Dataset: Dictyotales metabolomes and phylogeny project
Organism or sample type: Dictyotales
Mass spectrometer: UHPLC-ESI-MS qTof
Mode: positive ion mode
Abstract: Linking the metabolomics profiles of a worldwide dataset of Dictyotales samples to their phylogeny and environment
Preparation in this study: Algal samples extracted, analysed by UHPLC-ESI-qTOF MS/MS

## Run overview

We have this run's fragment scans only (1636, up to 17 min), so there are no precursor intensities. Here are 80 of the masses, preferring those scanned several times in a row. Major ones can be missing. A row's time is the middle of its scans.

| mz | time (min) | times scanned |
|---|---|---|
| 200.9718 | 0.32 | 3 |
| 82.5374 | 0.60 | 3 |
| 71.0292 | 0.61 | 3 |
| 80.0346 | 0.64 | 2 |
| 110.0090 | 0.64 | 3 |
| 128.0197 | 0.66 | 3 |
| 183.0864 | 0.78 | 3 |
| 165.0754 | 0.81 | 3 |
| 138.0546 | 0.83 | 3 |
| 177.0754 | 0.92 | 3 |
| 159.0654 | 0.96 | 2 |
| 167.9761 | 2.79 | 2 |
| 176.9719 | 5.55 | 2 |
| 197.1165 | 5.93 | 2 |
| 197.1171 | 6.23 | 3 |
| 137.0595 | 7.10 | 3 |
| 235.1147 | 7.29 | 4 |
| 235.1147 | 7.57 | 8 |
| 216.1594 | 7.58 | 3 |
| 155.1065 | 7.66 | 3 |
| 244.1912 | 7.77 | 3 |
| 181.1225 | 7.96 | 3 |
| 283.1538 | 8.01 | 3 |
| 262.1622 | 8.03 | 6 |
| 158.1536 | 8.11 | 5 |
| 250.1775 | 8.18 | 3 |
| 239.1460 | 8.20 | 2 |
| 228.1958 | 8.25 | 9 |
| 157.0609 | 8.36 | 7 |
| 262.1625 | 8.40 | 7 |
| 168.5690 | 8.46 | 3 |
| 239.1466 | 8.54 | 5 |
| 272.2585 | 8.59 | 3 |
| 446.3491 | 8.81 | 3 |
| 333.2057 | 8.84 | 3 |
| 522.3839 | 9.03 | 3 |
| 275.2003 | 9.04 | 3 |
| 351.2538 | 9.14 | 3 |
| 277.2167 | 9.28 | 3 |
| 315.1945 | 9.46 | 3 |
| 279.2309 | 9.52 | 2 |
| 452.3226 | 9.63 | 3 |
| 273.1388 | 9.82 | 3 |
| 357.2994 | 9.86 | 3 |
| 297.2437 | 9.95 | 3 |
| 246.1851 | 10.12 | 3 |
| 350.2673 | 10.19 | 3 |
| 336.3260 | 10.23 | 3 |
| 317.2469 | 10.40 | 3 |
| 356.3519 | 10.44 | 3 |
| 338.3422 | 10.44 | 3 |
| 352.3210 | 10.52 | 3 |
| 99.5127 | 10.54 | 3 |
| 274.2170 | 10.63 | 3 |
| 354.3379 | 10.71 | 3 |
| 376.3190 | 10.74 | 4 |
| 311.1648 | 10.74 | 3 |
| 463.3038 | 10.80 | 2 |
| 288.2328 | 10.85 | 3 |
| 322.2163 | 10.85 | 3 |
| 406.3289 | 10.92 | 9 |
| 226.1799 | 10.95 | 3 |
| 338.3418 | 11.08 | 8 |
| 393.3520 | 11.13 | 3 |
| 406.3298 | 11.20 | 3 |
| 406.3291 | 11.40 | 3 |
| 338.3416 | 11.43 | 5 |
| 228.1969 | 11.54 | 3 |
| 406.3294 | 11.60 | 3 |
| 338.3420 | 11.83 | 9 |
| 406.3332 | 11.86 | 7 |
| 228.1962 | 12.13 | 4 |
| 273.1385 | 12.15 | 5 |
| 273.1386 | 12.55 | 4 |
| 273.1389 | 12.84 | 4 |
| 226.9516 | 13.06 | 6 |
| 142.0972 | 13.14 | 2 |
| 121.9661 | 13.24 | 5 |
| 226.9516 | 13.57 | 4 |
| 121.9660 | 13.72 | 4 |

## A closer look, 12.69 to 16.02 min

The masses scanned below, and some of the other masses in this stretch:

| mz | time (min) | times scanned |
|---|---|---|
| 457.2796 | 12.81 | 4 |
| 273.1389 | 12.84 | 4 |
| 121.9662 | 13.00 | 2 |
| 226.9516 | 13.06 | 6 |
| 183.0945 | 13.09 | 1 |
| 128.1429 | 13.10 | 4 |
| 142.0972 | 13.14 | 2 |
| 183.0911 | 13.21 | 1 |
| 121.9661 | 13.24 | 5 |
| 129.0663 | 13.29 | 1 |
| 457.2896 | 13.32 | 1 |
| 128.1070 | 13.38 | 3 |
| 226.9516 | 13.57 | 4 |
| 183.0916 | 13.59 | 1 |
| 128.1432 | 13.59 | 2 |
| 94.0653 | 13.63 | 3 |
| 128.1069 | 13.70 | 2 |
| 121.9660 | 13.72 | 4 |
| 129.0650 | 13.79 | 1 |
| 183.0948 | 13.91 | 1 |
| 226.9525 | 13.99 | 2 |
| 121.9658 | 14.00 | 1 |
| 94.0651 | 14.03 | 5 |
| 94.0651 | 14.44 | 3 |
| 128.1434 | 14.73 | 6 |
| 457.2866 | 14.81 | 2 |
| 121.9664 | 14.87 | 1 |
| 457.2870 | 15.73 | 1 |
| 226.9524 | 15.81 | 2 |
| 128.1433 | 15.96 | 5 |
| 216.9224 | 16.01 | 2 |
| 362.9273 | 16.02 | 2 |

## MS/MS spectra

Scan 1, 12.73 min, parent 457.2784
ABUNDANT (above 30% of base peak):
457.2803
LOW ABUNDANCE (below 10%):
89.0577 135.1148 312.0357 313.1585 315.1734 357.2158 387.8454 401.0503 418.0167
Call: Best ion formula, uncertain: C22H42NaO8+. This scan alone may not settle the call.

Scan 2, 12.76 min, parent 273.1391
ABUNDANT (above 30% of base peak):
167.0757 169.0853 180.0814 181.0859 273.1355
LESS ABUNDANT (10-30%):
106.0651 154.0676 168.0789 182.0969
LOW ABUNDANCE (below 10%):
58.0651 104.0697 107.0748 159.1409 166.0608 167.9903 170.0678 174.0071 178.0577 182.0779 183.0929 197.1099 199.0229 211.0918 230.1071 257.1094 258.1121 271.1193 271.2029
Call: Best ion formula, uncertain: C19H17N2+. This scan alone may not settle the call.

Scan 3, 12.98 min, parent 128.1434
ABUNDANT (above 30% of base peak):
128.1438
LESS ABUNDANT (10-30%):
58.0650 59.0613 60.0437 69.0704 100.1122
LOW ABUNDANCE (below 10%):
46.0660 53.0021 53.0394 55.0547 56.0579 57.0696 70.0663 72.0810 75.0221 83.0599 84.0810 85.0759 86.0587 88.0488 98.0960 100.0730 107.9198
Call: Likely formula C8H17N ([M+H]+, ion C8H18N+). (p = 0.93).
Annotated peaks: m/z 128.1438 C8H18N+ (precursor) | m/z 100.1122 C6H14N+ (loss of C2H4) | m/z 98.0960 C6H12N+ (loss of C2H6) | m/z 84.0810 C5H10N+ (loss of C3H8) | m/z 72.0810 C4H10N+ (loss of C4H8) | m/z 69.0704 C5H9+ (loss of C3H9N) | m/z 58.0650 C3H8N+ (loss of C5H10) | m/z 57.0696 C4H9+ (loss of C4H9N) | m/z 55.0547 C4H7+ (loss of C4H11N) | m/z 53.0394 C4H5+ | m/z 46.0660 C2H8N+ (loss of C6H10)

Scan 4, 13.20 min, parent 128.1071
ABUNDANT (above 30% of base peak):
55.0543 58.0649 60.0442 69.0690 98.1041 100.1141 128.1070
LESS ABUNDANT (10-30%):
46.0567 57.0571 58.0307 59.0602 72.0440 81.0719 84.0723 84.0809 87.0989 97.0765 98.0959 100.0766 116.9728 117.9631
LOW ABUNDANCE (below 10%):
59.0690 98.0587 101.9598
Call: Ion formula C7H14NO+; adduct and structure open. (p = 0.94).
Possible structures for C7H13NO [M+H]+ (probability): N-(2,2-dimethylcyclopropyl)-N-methylformamide, CN(C=O)C1CC1(C)C 0.04 | 2,4-dimethyl-7-oxa-2-azabicyclo[4.1.0]heptane, CC1CC2OC2N(C)C1 0.03 | 4-ethyl-3,3-dimethylazetidin-2-one, CCC1NC(=O)C1(C)C 0.03 | none of these 0.90
Annotated peaks: m/z 128.1070 C7H14NO+ (precursor) | m/z 100.0766 C5H10NO+ (loss of C2H4) | m/z 98.0959 C6H12N+ (loss of CH2O) | m/z 84.0809 C5H10N+ (loss of C2H4O) | m/z 72.0440 C3H6NO+ (loss of C4H8) | m/z 69.0690 C5H9+ (loss of C2H5NO) | m/z 60.0442 C2H6NO+ (loss of C5H8) | m/z 58.0649 C3H8N+ (loss of C4H6O) | m/z 55.0543 C4H7+ (loss of C3H7NO)

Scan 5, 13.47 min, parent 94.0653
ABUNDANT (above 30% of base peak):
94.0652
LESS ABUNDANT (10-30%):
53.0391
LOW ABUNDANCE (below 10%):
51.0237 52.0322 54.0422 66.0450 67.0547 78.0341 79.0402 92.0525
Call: Ion formula C6H8N+; adduct and structure open. (p = 1.00). Likely class: Pyridines and derivatives.
Annotated peaks: m/z 94.0652 C6H8N+ (precursor) | m/z 78.0341 C5H4N+ (loss of CH4) | m/z 67.0547 C5H7+ (loss of HCN) | m/z 53.0391 C4H5+ (loss of C2H3N) | m/z 51.0237 C4H3+ (loss of C2H5N)

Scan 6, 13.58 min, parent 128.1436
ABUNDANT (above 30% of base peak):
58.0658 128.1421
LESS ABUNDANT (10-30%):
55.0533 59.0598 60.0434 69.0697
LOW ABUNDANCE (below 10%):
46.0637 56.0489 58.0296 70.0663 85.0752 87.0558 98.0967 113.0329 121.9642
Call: Likely formula C8H17N ([M+H]+, ion C8H18N+). (p = 0.93).
Annotated peaks: m/z 128.1421 C8H18N+ (precursor) | m/z 98.0967 C6H12N+ (loss of C2H6) | m/z 69.0697 C5H9+ (loss of C3H9N) | m/z 58.0658 C3H8N+ (loss of C5H10) | m/z 56.0489 C3H6N+ (loss of C5H12) | m/z 55.0533 C4H7+ (loss of C4H11N)

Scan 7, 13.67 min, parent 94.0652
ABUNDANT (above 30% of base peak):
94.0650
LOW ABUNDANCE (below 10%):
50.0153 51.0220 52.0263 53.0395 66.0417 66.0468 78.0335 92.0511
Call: Ion formula C6H8N+; adduct and structure open. (p = 1.00).
Annotated peaks: m/z 94.0650 C6H8N+ (precursor) | m/z 78.0335 C5H4N+ (loss of CH4) | m/z 53.0395 C4H5+ (loss of C2H3N) | m/z 51.0220 C4H3+ (loss of C2H5N) | m/z 50.0153 C4H2+•

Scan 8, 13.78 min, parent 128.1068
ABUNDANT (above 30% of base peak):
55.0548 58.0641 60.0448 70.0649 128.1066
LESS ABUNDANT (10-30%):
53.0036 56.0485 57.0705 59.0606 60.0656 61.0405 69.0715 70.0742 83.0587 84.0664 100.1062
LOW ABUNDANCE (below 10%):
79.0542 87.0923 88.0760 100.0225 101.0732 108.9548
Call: Ion formula C7H14NO+; adduct and structure open. (p = 0.98).
Annotated peaks: m/z 128.1066 C7H14NO+ (precursor) | m/z 88.0760 C4H10NO+ (loss of C3H4) | m/z 79.0542 C6H7+ | m/z 70.0649 C4H8N+ (loss of C3H6O) | m/z 60.0448 C2H6NO+ (loss of C5H8) | m/z 57.0705 C4H9+ (loss of C3H5NO) | m/z 56.0485 C3H6N+ (loss of C4H8O) | m/z 55.0548 C4H7+ (loss of C3H7NO)

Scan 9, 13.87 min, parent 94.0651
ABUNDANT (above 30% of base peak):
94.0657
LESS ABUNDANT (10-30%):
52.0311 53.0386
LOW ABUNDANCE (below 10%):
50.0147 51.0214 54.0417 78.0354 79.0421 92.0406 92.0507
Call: Ion formula C6H8N+; adduct and structure open. (p = 1.00).
Annotated peaks: m/z 94.0657 C6H8N+ (precursor) | m/z 79.0421 C5H5N+• | m/z 53.0386 C4H5+ (loss of C2H3N) | m/z 50.0147 C4H2+•

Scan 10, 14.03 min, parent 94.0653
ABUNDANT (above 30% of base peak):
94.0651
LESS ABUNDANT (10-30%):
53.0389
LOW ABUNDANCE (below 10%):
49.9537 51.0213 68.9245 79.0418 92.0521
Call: Ion formula C6H8N+; adduct and structure open. (p = 1.00). Likely class: Pyridines and derivatives.
Annotated peaks: m/z 94.0651 C6H8N+ (precursor) | m/z 79.0418 C5H5N+• | m/z 53.0389 C4H5+ (loss of C2H3N)

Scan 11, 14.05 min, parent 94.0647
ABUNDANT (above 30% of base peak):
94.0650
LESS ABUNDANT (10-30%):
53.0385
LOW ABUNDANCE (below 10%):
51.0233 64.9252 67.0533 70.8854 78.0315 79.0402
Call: Ion formula C6H8N+; adduct and structure open. (p = 1.00). Likely class: Pyridines and derivatives.
Annotated peaks: m/z 94.0650 C6H8N+ (precursor) | m/z 67.0533 C5H7+ (loss of HCN) | m/z 53.0385 C4H5+ (loss of C2H3N) | m/z 51.0233 C4H3+ (loss of C2H5N)

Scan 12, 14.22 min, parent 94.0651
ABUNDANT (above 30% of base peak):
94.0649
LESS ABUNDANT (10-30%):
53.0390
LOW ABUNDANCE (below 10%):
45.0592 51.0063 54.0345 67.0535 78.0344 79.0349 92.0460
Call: Ion formula C6H8N+; adduct and structure open. (p = 1.00).
Annotated peaks: m/z 94.0649 C6H8N+ (precursor) | m/z 78.0344 C5H4N+ (loss of CH4) | m/z 67.0535 C5H7+ (loss of HCN) | m/z 54.0345 C3H4N+ (loss of C3H4) | m/z 53.0390 C4H5+ (loss of C2H3N)

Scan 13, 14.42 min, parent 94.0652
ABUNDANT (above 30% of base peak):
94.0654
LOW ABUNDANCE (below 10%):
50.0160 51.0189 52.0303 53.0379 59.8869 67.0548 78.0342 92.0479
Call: Ion formula C6H8N+; adduct and structure open. (p = 1.00). Likely class: Pyridines and derivatives.
Annotated peaks: m/z 94.0654 C6H8N+ (precursor) | m/z 78.0342 C5H4N+ (loss of CH4) | m/z 67.0548 C5H7+ (loss of HCN) | m/z 53.0379 C4H5+ (loss of C2H3N) | m/z 50.0160 C4H2+•

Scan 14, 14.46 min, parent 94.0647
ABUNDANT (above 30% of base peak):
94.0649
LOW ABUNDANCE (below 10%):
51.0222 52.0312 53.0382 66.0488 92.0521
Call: Ion formula C6H8N+; adduct and structure open. (p = 1.00).
Annotated peaks: m/z 94.0649 C6H8N+ (precursor) | m/z 53.0382 C4H5+ (loss of C2H3N) | m/z 51.0222 C4H3+ (loss of C2H5N)

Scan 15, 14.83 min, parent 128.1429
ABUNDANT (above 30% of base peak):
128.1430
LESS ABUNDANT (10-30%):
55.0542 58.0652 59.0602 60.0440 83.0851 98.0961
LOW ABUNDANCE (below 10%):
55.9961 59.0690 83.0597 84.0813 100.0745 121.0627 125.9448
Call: Likely formula C8H17N ([M+H]+, ion C8H18N+). (p = 0.91).
Possible structures for C8H17N [M+H]+ (probability): N,N-Dimethylcyclohexanamine, CN(C)C1CCCCC1 0.30 | N,N,2,2,3-pentamethylcyclopropan-1-amine, CC1C(N(C)C)C1(C)C 0.07 | N-Ethyl-hexahydro-1H-azepine, CCN1CCCCCC1 0.03 | none of these 0.60
Annotated peaks: m/z 128.1430 C8H18N+ (precursor) | m/z 98.0961 C6H12N+ (loss of C2H6) | m/z 84.0813 C5H10N+ (loss of C3H8) | m/z 83.0851 C6H11+ (loss of C2H7N) | m/z 58.0652 C3H8N+ (loss of C5H10) | m/z 55.0542 C4H7+ (loss of C4H11N)

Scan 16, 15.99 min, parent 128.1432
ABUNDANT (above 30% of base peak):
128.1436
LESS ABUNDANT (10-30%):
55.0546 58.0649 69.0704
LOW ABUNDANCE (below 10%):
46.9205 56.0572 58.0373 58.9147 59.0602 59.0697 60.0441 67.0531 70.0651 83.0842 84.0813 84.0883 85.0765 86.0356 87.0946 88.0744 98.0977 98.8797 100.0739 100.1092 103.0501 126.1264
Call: Likely formula C8H17N ([M+H]+, ion C8H18N+). (p = 0.96).
Annotated peaks: m/z 128.1436 C8H18N+ (precursor) | m/z 84.0813 C5H10N+ (loss of C3H8) | m/z 70.0651 C4H8N+ (loss of C4H10) | m/z 69.0704 C5H9+ (loss of C3H9N) | m/z 58.0649 C3H8N+ (loss of C5H10) | m/z 55.0546 C4H7+ (loss of C4H11N)

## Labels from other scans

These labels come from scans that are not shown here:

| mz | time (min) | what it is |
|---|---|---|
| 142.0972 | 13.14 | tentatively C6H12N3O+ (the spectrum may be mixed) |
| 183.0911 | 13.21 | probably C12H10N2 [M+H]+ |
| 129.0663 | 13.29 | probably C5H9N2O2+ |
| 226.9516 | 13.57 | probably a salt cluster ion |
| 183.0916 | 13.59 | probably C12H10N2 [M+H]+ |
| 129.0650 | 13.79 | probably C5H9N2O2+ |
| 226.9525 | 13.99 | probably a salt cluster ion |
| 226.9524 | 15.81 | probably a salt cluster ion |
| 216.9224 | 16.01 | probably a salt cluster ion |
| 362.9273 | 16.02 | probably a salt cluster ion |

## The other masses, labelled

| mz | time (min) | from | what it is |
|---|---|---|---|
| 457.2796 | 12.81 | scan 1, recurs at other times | tentatively C22H42NaO8+ (perhaps background, or a peak's tail) |
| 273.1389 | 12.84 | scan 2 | tentatively C19H17N2+ |
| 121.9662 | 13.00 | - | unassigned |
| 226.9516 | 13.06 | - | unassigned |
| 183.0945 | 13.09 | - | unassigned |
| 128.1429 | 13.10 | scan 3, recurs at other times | probably C8H17N [M+H]+ (perhaps background, or a peak's tail) |
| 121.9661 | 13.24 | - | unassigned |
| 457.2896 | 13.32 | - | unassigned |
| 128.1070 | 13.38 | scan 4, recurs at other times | C7H14NO+ (perhaps background, or a peak's tail) |
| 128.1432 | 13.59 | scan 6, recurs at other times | probably C8H17N [M+H]+ (perhaps background, or a peak's tail) |
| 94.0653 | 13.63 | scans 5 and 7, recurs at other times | C6H8N+ (perhaps background, or a peak's tail) |
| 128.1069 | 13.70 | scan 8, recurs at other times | C7H14NO+ (perhaps background, or a peak's tail) |
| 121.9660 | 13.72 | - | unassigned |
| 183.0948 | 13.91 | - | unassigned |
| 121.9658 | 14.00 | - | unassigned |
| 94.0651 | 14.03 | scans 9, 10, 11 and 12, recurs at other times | C6H8N+ (perhaps background, or a peak's tail) |
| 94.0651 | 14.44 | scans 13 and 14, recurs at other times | C6H8N+ (perhaps background, or a peak's tail) |
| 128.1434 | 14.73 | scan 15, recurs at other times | probably C8H17N [M+H]+ (perhaps background, or a peak's tail) |
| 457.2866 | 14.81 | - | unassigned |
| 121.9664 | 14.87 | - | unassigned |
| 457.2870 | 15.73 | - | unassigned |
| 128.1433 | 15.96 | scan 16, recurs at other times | probably C8H17N [M+H]+ (perhaps background, or a peak's tail) |